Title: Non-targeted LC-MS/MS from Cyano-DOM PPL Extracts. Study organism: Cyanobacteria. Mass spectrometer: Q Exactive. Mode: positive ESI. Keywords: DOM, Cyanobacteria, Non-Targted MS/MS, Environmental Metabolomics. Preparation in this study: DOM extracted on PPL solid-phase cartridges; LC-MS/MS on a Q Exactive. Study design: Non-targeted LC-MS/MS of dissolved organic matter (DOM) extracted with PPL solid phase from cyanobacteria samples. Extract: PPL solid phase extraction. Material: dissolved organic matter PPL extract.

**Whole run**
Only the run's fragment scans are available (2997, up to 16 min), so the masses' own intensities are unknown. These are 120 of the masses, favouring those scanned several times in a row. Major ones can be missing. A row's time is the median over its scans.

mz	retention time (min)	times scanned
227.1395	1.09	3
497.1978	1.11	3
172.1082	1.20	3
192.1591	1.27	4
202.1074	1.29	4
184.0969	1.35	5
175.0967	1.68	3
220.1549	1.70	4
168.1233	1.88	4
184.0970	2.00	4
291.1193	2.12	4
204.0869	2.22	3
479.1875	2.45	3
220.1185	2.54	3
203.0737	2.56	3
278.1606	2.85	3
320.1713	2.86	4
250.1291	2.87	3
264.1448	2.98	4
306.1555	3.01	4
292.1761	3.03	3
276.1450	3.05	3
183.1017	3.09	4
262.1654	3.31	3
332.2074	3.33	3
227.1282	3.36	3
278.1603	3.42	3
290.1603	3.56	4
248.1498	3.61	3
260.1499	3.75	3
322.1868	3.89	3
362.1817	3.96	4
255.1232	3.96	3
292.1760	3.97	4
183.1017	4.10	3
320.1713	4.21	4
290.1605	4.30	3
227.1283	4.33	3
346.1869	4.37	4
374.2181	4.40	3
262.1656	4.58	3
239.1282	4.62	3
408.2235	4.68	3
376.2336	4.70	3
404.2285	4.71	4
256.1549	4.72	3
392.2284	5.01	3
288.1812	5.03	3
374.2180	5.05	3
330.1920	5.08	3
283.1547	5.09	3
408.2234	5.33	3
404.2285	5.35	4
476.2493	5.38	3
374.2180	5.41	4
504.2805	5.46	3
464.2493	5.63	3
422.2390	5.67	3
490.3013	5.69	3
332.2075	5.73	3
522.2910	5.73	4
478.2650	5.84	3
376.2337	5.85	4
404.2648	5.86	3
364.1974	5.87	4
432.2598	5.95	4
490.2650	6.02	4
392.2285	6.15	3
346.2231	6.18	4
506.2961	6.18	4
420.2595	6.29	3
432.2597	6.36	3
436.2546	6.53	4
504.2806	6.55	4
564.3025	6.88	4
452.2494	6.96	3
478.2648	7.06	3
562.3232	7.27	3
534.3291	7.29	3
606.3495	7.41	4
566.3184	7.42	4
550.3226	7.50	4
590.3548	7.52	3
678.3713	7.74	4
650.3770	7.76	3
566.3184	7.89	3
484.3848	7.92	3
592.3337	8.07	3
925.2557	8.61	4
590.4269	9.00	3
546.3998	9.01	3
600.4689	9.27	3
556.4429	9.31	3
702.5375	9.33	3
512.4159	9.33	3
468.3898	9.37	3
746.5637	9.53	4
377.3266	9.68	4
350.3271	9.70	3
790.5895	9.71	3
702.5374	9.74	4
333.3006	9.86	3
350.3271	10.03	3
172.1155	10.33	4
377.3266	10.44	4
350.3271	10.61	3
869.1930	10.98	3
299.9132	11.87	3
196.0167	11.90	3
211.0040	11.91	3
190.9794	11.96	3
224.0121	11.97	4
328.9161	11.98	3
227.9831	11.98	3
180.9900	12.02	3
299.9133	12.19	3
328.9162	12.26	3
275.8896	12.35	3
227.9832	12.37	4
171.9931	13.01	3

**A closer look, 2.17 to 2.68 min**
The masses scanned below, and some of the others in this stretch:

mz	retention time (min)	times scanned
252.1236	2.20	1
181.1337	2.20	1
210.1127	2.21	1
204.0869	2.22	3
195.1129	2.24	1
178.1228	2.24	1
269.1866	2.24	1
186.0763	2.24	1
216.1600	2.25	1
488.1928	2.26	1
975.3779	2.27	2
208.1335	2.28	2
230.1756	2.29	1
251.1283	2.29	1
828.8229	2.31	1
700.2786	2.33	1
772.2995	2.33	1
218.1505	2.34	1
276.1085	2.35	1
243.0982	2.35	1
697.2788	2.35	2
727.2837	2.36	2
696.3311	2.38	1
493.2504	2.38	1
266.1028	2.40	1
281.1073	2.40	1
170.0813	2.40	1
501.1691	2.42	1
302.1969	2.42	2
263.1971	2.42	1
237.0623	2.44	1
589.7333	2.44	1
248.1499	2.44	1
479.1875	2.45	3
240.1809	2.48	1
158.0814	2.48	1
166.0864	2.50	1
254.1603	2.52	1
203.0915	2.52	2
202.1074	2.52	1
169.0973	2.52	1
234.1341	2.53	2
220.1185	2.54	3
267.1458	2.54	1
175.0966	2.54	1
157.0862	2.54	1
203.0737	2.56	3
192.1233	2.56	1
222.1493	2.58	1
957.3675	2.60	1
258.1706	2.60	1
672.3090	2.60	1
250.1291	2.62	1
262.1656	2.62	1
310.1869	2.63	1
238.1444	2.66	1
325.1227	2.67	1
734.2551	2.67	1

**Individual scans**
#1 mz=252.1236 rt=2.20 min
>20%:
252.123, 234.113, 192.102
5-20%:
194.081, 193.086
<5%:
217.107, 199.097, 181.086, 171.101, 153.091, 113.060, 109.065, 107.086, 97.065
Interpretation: Likely formula C13H17NO4 ([M+H]+, ion C13H18NO4+).
Peak assignments:
  171.101 = C9H15O3+ (loss of C4H3NO)
  192.102 = C11H14NO2+ (loss of C2H4O2)
  193.086 = C11H13O3+ (loss of C2H5NO)
  194.081 = C10H12NO3+ (loss of C3H6O)
  234.113 = C13H16NO3+ (loss of H2O)
  252.123 = C13H18NO4+ (precursor)

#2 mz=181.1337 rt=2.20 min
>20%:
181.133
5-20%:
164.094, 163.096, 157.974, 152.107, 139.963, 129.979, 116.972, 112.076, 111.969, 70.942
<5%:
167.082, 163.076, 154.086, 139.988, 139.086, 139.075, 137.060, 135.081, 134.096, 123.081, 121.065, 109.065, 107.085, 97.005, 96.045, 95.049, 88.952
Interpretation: Tentative composition C10H17N2O+.

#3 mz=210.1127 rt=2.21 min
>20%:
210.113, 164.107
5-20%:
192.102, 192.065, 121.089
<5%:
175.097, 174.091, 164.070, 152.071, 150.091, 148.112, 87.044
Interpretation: Ion formula C11H16NO3+; adduct and structure open.
Peak assignments:
  121.089 = C8H11N+•
  150.091 = C9H12NO+ (loss of C2H4O2)
  152.071 = C8H10NO2+ (loss of C3H6O)
  164.107 = C10H14NO+ (loss of CH2O2)
  174.091 = C11H12NO+ (loss of 2 H2O)
  192.102 = C11H14NO2+ (loss of H2O)
  210.113 = C11H16NO3+ (precursor)

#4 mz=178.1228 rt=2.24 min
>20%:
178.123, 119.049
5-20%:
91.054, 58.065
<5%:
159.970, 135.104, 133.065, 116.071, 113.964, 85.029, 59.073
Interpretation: Ion formula C11H16NO+; adduct and structure open. Class: Benzene and substituted derivatives.
Peak assignments:
  58.065 = C3H8N+ (loss of C8H8O)
  91.054 = C7H7+ (loss of C4H9NO)
  119.049 = C8H7O+ (loss of C3H9N)
  178.123 = C11H16NO+ (precursor)

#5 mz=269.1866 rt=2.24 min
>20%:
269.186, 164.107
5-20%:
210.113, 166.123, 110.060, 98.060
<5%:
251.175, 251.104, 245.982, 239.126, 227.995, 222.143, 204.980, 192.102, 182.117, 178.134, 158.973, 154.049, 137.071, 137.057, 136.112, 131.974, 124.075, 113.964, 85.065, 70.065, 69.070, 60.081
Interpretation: Ion formula C14H25N2O3+; adduct and structure open.
Peak assignments:
  60.081 = C3H10N+
  98.060 = C5H8NO+ (loss of C9H17NO2)
  110.060 = C6H8NO+ (loss of C8H17NO2)
  124.075 = C7H10NO+ (loss of C7H15NO2)
  136.112 = C9H14N+ (loss of C5H11NO3)
  137.071 = C7H9N2O+ (loss of C7H16O2)
  164.107 = C10H14NO+ (loss of C4H11NO2)
  166.123 = C10H16NO+ (loss of C4H9NO2)
  182.117 = C10H16NO2+ (loss of C4H9NO)
  210.113 = C11H16NO3+ (loss of C3H9N)
  251.175 = C14H23N2O2+ (loss of H2O)
  269.186 = C14H25N2O3+ (precursor)

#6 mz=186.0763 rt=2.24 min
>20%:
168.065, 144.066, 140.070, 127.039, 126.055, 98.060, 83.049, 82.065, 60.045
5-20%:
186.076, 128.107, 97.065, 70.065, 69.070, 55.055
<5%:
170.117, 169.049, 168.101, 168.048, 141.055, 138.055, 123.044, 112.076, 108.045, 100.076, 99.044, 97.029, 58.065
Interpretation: Ion formula C8H12NO4+; adduct and structure open.
Peak assignments:
  55.055 = C4H7+ (loss of C4H5NO4)
  60.045 = C2H6NO+ (loss of C6H6O3)
  69.070 = C5H9+ (loss of C3H3NO4)
  70.065 = C4H8N+ (loss of C4H4O4)
  82.065 = C5H8N+ (loss of C3H4O4)
  83.049 = C5H7O+ (loss of C3H5NO3)
  97.065 = C6H9O+ (loss of C2H3NO3)
  98.060 = C5H8NO+ (loss of C3H4O3)
  100.076 = C5H10NO+ (loss of C3H2O3)
  108.045 = C6H6NO+ (loss of C2H6O3)
  112.076 = C6H10NO+ (loss of C2H2O3)
  126.055 = C6H8NO2+ (loss of C2H4O2)
  127.039 = C6H7O3+ (loss of C2H5NO)
  140.070 = C7H10NO2+ (loss of CH2O2)
  141.055 = C7H9O3+ (loss of CH3NO)
  144.066 = C6H10NO3+ (loss of C2H2O)
  168.065 = C8H10NO3+ (loss of H2O)
  169.049 = C8H9O4+ (loss of NH3)
  186.076 = C8H12NO4+ (precursor)

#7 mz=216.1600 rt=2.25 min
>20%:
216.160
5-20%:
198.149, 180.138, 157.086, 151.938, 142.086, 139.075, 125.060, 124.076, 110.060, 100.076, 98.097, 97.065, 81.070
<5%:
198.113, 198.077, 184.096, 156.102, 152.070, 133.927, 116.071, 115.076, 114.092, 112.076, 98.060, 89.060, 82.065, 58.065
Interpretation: Likely formula C11H21NO3 ([M+H]+, ion C11H22NO3+).
Peak assignments:
  58.065 = C3H8N+ (loss of C8H14O3)
  81.070 = C6H9+ (loss of C5H13NO3)
  82.065 = C5H8N+ (loss of C6H14O3)
  97.065 = C6H9O+ (loss of C5H13NO2)
  98.060 = C5H8NO+ (loss of C6H14O2)
  98.097 = C6H12N+ (loss of C5H10O3)
  100.076 = C5H10NO+ (loss of C6H12O2)
  110.060 = C6H8NO+
  112.076 = C6H10NO+ (loss of C5H12O2)
  114.092 = C6H12NO+ (loss of C5H10O2)
  115.076 = C6H11O2+ (loss of C5H11NO)
  116.071 = C5H10NO2+ (loss of C6H12O)
  139.075 = C8H11O2+
  142.086 = C7H12NO2+ (loss of C4H10O)
  156.102 = C8H14NO2+ (loss of C3H8O)
  157.086 = C8H13O3+ (loss of C3H9N)
  180.138 = C11H18NO+ (loss of 2 H2O)
  198.149 = C11H20NO2+ (loss of H2O)
  216.160 = C11H22NO3+ (precursor)

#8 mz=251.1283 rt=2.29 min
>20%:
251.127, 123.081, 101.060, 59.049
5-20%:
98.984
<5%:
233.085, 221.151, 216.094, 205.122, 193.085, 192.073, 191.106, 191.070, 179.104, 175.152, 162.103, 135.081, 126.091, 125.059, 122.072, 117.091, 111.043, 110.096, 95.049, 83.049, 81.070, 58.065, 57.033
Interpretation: Likely formula C14H18O4 ([M+H]+, ion C14H19O4+).
Peak assignments:
  57.033 = C3H5O+ (loss of C11H14O3)
  59.049 = C3H7O+ (loss of C11H12O3)
  95.049 = C6H7O+ (loss of C8H12O3)
  101.060 = C5H9O2+ (loss of C9H10O2)
  117.091 = C6H13O2+ (loss of C8H6O2)
  191.070 = C11H11O3+ (loss of C3H8O)
  193.085 = C11H13O3+ (loss of C3H6O)
  205.122 = C13H17O2+ (loss of CH2O2)
  251.127 = C14H19O4+ (precursor)

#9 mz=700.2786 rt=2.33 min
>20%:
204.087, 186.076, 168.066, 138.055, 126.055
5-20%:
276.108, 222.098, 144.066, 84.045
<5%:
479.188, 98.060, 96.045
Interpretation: Likely formula C27H45N3O18 ([M+H]+, ion C27H46N3O18+). Class: Organooxygen compounds.
Peak assignments:
  84.045 = C4H6NO+
  98.060 = C5H8NO+
  126.055 = C6H8NO2+
  138.055 = C7H8NO2+
  144.066 = C6H10NO3+
  168.066 = C8H10NO3+
  186.076 = C8H12NO4+
  204.087 = C8H14NO5+
  222.098 = C8H16NO6+
  276.108 = C11H18NO7+
  479.188 = C19H31N2O12+
Candidates for C27H45N3O18 [M+H]+, with the chance of each:
  47% CC(=O)NC1C(O)OC(CO)C(OC2OC(CO)C(OC3OC(CO)C(O)C(O)C3NC(C)=O)C(OC(C)C(=O)O)C2NC(C)=O)C1O
  53% not listed

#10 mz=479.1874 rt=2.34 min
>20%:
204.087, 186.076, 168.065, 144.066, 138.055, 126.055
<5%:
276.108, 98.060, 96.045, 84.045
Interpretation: Ion formula C19H31N2O12+; adduct and structure open. Class: Organooxygen compounds.
Peak assignments:
  84.045 = C4H6NO+
  98.060 = C5H8NO+
  126.055 = C6H8NO2+
  138.055 = C7H8NO2+
  144.066 = C6H10NO3+
  168.065 = C8H10NO3+
  186.076 = C8H12NO4+
  204.087 = C8H14NO5+

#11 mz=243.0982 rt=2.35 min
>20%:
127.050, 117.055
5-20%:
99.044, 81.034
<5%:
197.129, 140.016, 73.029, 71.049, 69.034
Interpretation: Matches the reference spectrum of Thymidine. Formula C10H14N2O5, ion [M+H]+, structure Cc1cn(C2CC(O)C(CO)O2)c(=O)nc1O. Belongs to Nucleosides, nucleotides, and analogues / Pyrimidine nucleosides.
Peak assignments:
  69.034 = C4H5O+ (loss of C6H10N2O4)
  71.049 = C4H7O+ (loss of C6H8N2O4)
  73.029 = C3H5O2+ (loss of C7H10N2O3)
  81.034 = C5H5O+ (loss of C5H10N2O4)
  99.044 = C5H7O2+ (loss of C5H8N2O3)
  117.055 = C5H9O3+ (*C1CC(O)C(CO)O1)
  127.050 = C5H7N2O2+ (*n1cc(C)c(O)nc1=O)

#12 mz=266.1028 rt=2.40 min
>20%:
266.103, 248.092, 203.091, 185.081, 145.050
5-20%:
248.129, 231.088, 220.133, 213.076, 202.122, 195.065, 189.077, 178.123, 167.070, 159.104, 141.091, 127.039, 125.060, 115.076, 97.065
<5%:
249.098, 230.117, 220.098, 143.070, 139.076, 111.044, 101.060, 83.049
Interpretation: Best formula C13H15NO5 as [M+H]+; not identified further.
Peak assignments:
  97.065 = C6H9O+ (loss of C7H7NO4)
  101.060 = C5H9O2+ (loss of C8H7NO3)
  115.076 = C6H11O2+ (loss of C7H5NO3)
  125.060 = C7H9O2+ (loss of C6H7NO3)
  127.039 = C6H7O3+ (loss of C7H9NO2)
  141.091 = C8H13O2+ (loss of C5H3NO3)
  143.070 = C7H11O3+ (loss of C6H5NO2)
  145.050 = C6H9O4+ (loss of C7H7NO)
  167.070 = C9H11O3+ (loss of C4H5NO2)
  178.123 = C11H16NO+ (loss of C2O4)
  185.081 = C9H13O4+ (loss of C4H3NO)
  195.065 = C10H11O4+ (loss of C3H5NO)
  213.076 = C10H13O5+ (loss of C3H3N)
  248.092 = C13H14NO4+ (loss of H2O)
  266.103 = C13H16NO5+ (precursor)

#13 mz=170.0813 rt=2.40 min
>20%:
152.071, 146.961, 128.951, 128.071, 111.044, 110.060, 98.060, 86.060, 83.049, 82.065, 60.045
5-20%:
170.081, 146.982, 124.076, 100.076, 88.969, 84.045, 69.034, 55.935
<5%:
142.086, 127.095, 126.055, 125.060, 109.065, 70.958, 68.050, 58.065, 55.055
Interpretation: Ion formula C8H12NO3+; adduct and structure open.
Peak assignments:
  60.045 = C2H6NO+ (loss of C6H6O2)
  69.034 = C4H5O+ (loss of C4H7NO2)
  82.065 = C5H8N+ (loss of C3H4O3)
  83.049 = C5H7O+ (loss of C3H5NO2)
  84.045 = C4H6NO+ (loss of C4H6O2)
  86.060 = C4H8NO+ (loss of C4H4O2)
  98.060 = C5H8NO+ (loss of C3H4O2)
  100.076 = C5H10NO+ (loss of C3H2O2)
  110.060 = C6H8NO+ (loss of C2H4O2)
  111.044 = C6H7O2+ (loss of C2H5NO)
  124.076 = C7H10NO+ (loss of CH2O2)
  125.060 = C7H9O2+ (loss of CH3NO)
  126.055 = C6H8NO2+ (loss of C2H4O)
  128.071 = C6H10NO2+ (loss of C2H2O)
  152.071 = C8H10NO2+ (loss of H2O)
  170.081 = C8H12NO3+ (precursor)

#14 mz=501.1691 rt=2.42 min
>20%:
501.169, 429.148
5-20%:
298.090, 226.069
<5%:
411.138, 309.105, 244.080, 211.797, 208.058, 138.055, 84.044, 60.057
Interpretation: [M+Na]+ of C19H30N2O12, probably (NAG)(anNAM)-None, CC(=O)NC1C(OC2C3COC(O3)C(NC(C)=O)C2OC(C)C(=O)O)OC(CO)C(O)C1O.
Peak assignments:
  84.044 = C4H6NO+
  138.055 = C7H8NO2+
  208.058 = C8H11NNaO4+
  226.069 = C8H13NNaO5+
  244.080 = C8H15NNaO6+
  298.090 = C11H17NNaO7+
  309.105 = C12H18N2NaO6+ (loss of C7H12O6)
  429.148 = C16H26N2NaO10+ (loss of C3H4O2)
  501.169 = C19H30N2NaO12+ (precursor)
Candidates for C19H30N2O12 [M+Na]+, with the chance of each:
  77% (NAG)(anNAM)-None, CC(=O)NC1C(OC2C3COC(O3)C(NC(C)=O)C2OC(C)C(=O)O)OC(CO)C(O)C1O
  23% not listed

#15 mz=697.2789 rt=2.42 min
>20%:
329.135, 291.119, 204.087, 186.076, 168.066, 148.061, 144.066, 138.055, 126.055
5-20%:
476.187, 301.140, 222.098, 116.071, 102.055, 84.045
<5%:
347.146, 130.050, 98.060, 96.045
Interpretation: Likely formula C27H44N4O17 ([M+H]+, ion C27H45N4O17+).
Peak assignments:
  84.045 = C4H6NO+
  98.060 = C5H8NO+
  102.055 = C4H8NO2+
  116.071 = C5H10NO2+
  126.055 = C6H8NO2+
  130.050 = C5H8NO3+
  138.055 = C7H8NO2+
  144.066 = C6H10NO3+
  148.061 = C5H10NO4+
  168.066 = C8H10NO3+
  186.076 = C8H12NO4+
  204.087 = C8H14NO5+
  222.098 = C8H16NO6+
  301.140 = C13H21N2O6+
  476.187 = C19H30N3O11+
Candidates for C27H44N4O17 [M+H]+, with the chance of each:
  36% (NAG)(NAM)-Ae, CC(=O)NC1C(OC2C(CO)OC(O)C(NC(C)=O)C2OC(C)C(=O)NC(C)C(=O)NC(CCC(=O)O)C(=O)O)OC(CO)C(O)C1O
  64% not listed

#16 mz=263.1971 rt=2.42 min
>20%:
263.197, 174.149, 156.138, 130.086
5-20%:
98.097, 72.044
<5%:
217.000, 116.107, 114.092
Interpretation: Likely formula C12H26N2O4 ([M+H]+, ion C12H27N2O4+).
Peak assignments:
  72.044 = C3H6NO+ (loss of C9H21NO3)
  98.097 = C6H12N+ (loss of C6H15NO4)
  130.086 = C6H12NO2+ (loss of C6H15NO2)
  156.138 = C9H18NO+ (loss of C3H9NO3)
  174.149 = C9H20NO2+ (loss of C3H7NO2)
  263.197 = C12H27N2O4+ (precursor)

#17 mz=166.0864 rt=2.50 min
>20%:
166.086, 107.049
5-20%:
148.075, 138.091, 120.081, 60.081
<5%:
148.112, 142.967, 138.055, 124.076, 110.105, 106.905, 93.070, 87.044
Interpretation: Ion formula C9H12NO2+; adduct and structure open.
Peak assignments:
  107.049 = C7H7O+ (loss of C2H5NO)
  120.081 = C8H10N+ (loss of CH2O2)
  124.076 = C7H10NO+ (loss of C2H2O)
  138.091 = C8H12NO+ (loss of CO)
  148.075 = C9H10NO+ (loss of H2O)
  166.086 = C9H12NO2+ (precursor)

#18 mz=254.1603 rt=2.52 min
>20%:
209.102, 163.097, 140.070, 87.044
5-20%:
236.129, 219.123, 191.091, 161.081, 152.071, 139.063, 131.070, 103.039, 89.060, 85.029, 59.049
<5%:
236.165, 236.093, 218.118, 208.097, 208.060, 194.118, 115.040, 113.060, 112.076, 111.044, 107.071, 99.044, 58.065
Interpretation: Ion formula C10H24NO6+; adduct and structure open.
Peak assignments:
  59.049 = C3H7O+ (loss of C7H17NO5)
  85.029 = C4H5O2+
  87.044 = C4H7O2+
  89.060 = C4H9O2+ (loss of C6H15NO4)
  103.039 = C4H7O3+
  111.044 = C6H7O2+
  113.060 = C6H9O2+
  131.070 = C6H11O3+
  152.071 = C8H10NO2+
  161.081 = C7H13O4+
  163.097 = C7H15O4+ (loss of C3H9NO2)
  191.091 = C8H15O5+
  209.102 = C8H17O6+ (loss of C2H7N)
  219.123 = C10H19O5+ (loss of H2O + NH3)

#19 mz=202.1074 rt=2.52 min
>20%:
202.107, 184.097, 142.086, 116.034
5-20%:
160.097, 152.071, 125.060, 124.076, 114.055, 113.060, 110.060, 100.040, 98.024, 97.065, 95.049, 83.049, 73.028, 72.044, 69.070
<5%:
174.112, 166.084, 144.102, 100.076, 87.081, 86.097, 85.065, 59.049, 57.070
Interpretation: Ion formula C9H16NO4+; adduct and structure open. Class: Organooxygen compounds.
Peak assignments:
  57.070 = C4H9+ (loss of C5H7NO4)
  59.049 = C3H7O+ (loss of C6H9NO3)
  69.070 = C5H9+ (loss of C4H7NO4)
  72.044 = C3H6NO+ (loss of C6H10O3)
  73.028 = C3H5O2+ (loss of C6H11NO2)
  83.049 = C5H7O+ (loss of C4H9NO3)
  85.065 = C5H9O+ (loss of C4H7NO3)
  86.097 = C5H12N+ (loss of C4H4O4)
  87.081 = C5H11O+ (loss of C4H5NO3)
  95.049 = C6H7O+ (loss of C3H9NO3)
  97.065 = C6H9O+ (loss of C3H7NO3)
  98.024 = C4H4NO2+ (loss of C5H12O2)
  100.040 = C4H6NO2+ (loss of C5H10O2)
  100.076 = C5H10NO+ (loss of C4H6O3)
  110.060 = C6H8NO+ (loss of C3H8O3)
  113.060 = C6H9O2+ (loss of C3H7NO2)
  114.055 = C5H8NO2+ (loss of C4H8O2)
  116.034 = C4H6NO3+ (loss of C5H10O)
  124.076 = C7H10NO+ (loss of C2H6O3)
  125.060 = C7H9O2+ (loss of C2H7NO2)
  142.086 = C7H12NO2+ (loss of C2H4O2)
  144.102 = C7H14NO2+ (loss of C2H2O2)
  152.071 = C8H10NO2+
  160.097 = C7H14NO3+ (loss of C2H2O)
  174.112 = C8H16NO3+ (loss of CO)
  184.097 = C9H14NO3+ (loss of H2O)
  202.107 = C9H16NO4+ (precursor)

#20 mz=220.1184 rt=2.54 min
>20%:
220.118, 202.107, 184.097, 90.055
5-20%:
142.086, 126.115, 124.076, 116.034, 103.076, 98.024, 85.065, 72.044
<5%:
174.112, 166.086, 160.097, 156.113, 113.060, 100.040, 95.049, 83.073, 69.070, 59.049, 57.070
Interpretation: Neutral formula C9H17NO5 ([M+H]+); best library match pantothenic acid, SMILES CC(C)(CO)C(O)C(=O)NCCC(=O)O. Compound class: Organooxygen compounds.
Peak assignments:
  57.070 = C4H9+ (loss of C5H9NO5)
  59.049 = C3H7O+ (loss of C6H11NO4)
  69.070 = C5H9+ (loss of C4H9NO5)
  72.044 = C3H6NO+ (loss of C6H12O4)
  85.065 = C5H9O+ (loss of C4H9NO4)
  90.055 = C3H8NO2+ (loss of C6H10O3)
  95.049 = C6H7O+
  98.024 = C4H4NO2+
  100.040 = C4H6NO2+ (loss of C5H12O3)
  103.076 = C5H11O2+ (*C(O)C(C)(C)CO)
  113.060 = C6H9O2+ (loss of C3H9NO3)
  116.034 = C4H6NO3+ (*C(=O)NCCC(=O)O)
  124.076 = C7H10NO+
  142.086 = C7H12NO2+ (loss of C2H6O3)
  160.097 = C7H14NO3+ (*CNC(=O)C(O)C(C)(C)CO)
  166.086 = C9H12NO2+ (loss of 3 H2O)
  174.112 = C8H16NO3+ (loss of CH2O2)
  184.097 = C9H14NO3+ (loss of 2 H2O)
  202.107 = C9H16NO4+ (loss of H2O)
  220.118 = C9H18NO5+ (precursor)

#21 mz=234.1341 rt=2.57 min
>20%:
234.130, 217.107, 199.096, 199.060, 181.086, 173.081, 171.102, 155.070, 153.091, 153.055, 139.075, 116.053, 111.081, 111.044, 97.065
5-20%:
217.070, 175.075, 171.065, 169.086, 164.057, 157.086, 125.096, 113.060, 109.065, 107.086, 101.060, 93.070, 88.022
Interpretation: Likely formula C10H16O5 ([M+NH4]+, ion C10H20NO5+).
Peak assignments:
  93.070 = C7H9+
  97.065 = C6H9O+ (loss of C4H11NO4)
  101.060 = C5H9O2+ (loss of C5H11NO3)
  107.086 = C8H11+
  109.065 = C7H9O+
  111.044 = C6H7O2+
  111.081 = C7H11O+ (loss of C3H9NO4)
  113.060 = C6H9O2+ (loss of C4H11NO3)
  125.096 = C8H13O+ (loss of C2H7NO4)
  139.075 = C8H11O2+
  153.055 = C8H9O3+
  153.091 = C9H13O2+
  155.070 = C8H11O3+
  157.086 = C8H13O3+ (loss of C2H7NO2)
  169.086 = C9H13O3+
  171.065 = C8H11O4+
  171.102 = C9H15O3+ (loss of CH5NO2)
  173.081 = C8H13O4+ (loss of C2H7NO)
  181.086 = C10H13O3+ (loss of 2 H2O + NH3)
  199.096 = C10H15O4+ (loss of H2O + NH3)
  217.107 = C10H17O5+ (loss of NH3)

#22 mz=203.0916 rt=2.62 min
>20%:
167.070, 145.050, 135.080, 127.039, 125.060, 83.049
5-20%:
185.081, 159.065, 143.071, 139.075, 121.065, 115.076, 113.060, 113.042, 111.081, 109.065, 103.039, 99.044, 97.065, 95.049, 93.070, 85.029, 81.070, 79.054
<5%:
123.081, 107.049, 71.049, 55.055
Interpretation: Ion formula C9H15O5+; adduct and structure open.
Peak assignments:
  55.055 = C4H7+ (loss of C5H8O5)
  71.049 = C4H7O+ (loss of C5H8O4)
  79.054 = C6H7+ (loss of C3H8O5)
  81.070 = C6H9+ (loss of C3H6O5)
  83.049 = C5H7O+ (loss of C4H8O4)
  85.029 = C4H5O2+ (loss of C5H10O3)
  93.070 = C7H9+ (loss of C2H6O5)
  95.049 = C6H7O+ (loss of C3H8O4)
  97.065 = C6H9O+ (loss of C3H6O4)
  99.044 = C5H7O2+ (loss of C4H8O3)
  103.039 = C4H7O3+ (loss of C5H8O2)
  107.049 = C7H7O+
  109.065 = C7H9O+ (loss of C2H6O4)
  111.081 = C7H11O+ (loss of C2H4O4)
  113.060 = C6H9O2+ (loss of C3H6O3)
  115.076 = C6H11O2+ (loss of C3H4O3)
  121.065 = C8H9O+
  125.060 = C7H9O2+ (loss of C2H6O3)
  127.039 = C6H7O3+ (loss of C3H8O2)
  139.075 = C8H11O2+ (loss of CH2O2 + H2O)
  143.071 = C7H11O3+ (loss of C2H4O2)
  145.050 = C6H9O4+ (loss of C3H6O)
  159.065 = C7H11O4+ (loss of C2H4O)
  167.070 = C9H11O3+ (loss of 2 H2O)
  185.081 = C9H13O4+ (loss of H2O)

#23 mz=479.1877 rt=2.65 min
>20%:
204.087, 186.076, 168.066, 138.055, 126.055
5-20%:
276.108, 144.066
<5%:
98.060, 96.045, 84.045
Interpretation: This mass peaks at the same time as that of scan 14, and the two masses fit one molecule, C19H30N2O12, as [M+Na]+ there and [M+H]+ here. So this ion is probably C19H31N2O12+.
Peak assignments:
  84.045 = C4H6NO+
  96.045 = C5H6NO+
  98.060 = C5H8NO+
  126.055 = C6H8NO2+
  138.055 = C7H8NO2+
  144.066 = C6H10NO3+
  168.066 = C8H10NO3+
  186.076 = C8H12NO4+
  204.087 = C8H14NO5+
  276.108 = C11H18NO7+

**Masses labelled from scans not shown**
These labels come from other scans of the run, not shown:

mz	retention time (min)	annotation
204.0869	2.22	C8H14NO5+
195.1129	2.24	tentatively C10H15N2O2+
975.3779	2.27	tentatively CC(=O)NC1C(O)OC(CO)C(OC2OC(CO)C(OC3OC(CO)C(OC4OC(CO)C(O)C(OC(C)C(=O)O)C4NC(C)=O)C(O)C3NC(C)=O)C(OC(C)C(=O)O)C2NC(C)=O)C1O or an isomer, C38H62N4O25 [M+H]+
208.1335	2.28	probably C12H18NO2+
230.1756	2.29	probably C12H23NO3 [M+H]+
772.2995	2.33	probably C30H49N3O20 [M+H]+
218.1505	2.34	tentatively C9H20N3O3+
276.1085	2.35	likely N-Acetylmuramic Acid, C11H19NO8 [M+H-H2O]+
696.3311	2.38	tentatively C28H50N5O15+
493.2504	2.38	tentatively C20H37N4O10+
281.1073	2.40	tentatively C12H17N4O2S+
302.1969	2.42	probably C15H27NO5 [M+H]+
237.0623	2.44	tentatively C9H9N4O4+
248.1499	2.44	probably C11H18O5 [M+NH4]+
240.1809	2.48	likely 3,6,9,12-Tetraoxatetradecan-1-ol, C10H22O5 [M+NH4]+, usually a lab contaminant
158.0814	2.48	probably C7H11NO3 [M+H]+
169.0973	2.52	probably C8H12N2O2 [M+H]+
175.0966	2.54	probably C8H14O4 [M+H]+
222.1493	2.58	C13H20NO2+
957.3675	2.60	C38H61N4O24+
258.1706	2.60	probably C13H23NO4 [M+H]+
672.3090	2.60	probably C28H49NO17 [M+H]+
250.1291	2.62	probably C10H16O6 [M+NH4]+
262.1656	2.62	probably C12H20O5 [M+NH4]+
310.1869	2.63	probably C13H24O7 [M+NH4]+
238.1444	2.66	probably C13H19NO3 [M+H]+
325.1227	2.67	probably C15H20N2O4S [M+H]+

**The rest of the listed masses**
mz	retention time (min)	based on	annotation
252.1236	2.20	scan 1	probably C13H17NO4 [M+H]+
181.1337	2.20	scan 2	tentatively C10H17N2O+
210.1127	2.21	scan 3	C11H16NO3+
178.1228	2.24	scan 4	C11H16NO+
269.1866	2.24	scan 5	C14H25N2O3+
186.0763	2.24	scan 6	C8H12NO4+
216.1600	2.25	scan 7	probably C11H21NO3 [M+H]+
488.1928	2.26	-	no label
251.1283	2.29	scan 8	probably C14H18O4 [M+H]+
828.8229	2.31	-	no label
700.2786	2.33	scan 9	probably C27H45N3O18 [M+H]+
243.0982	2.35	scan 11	putatively Thymidine, C10H14N2O5 [M+H]+
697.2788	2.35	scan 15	probably C27H44N4O17 [M+H]+
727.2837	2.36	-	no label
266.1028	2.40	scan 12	probably C13H15NO5 [M+H]+
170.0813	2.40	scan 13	C8H12NO3+
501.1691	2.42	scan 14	likely (NAG)(anNAM)-None, C19H30N2O12 [M+Na]+
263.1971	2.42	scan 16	probably C12H26N2O4 [M+H]+
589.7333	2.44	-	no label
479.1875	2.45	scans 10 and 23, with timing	probably [M+H]+ of the molecule that gives 501.1691 (likely (NAG)(anNAM)-None)
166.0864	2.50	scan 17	C9H12NO2+
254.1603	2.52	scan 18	C10H24NO6+
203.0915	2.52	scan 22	C9H15O5+
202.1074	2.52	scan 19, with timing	probably [M+H-H2O]+ of the molecule that gives 220.1185 (putatively pantothenic acid)
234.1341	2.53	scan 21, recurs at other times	probably C10H16O5 [M+NH4]+ (perhaps background, or a peak's tail)
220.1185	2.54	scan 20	putatively pantothenic acid, C9H17NO5 [M+H]+
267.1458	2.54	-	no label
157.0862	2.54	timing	probably [M+H-H2O]+ of the molecule that gives 175.0966 (C8H14O4)
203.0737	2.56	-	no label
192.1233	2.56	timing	probably [M+NH4]+ of the molecule that gives 175.0966 (C8H14O4)
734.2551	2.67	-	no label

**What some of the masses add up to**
- At 2.42 min, 2 masses probably come from one molecule, likely (NAG)(anNAM)-None (C19H30N2O12): 501.1691 [M+Na]+ and 479.1875 [M+H]+.
- At 2.54 min, 2 masses probably come from one molecule, putatively pantothenic acid (C9H17NO5): 220.1185 [M+H]+ and 202.1074 [M+H-H2O]+.
- At 2.54 min, 3 masses probably come from one molecule, C8H14O4: 175.0966 [M+H]+, 192.1233 [M+NH4]+ and 157.0862 [M+H-H2O]+.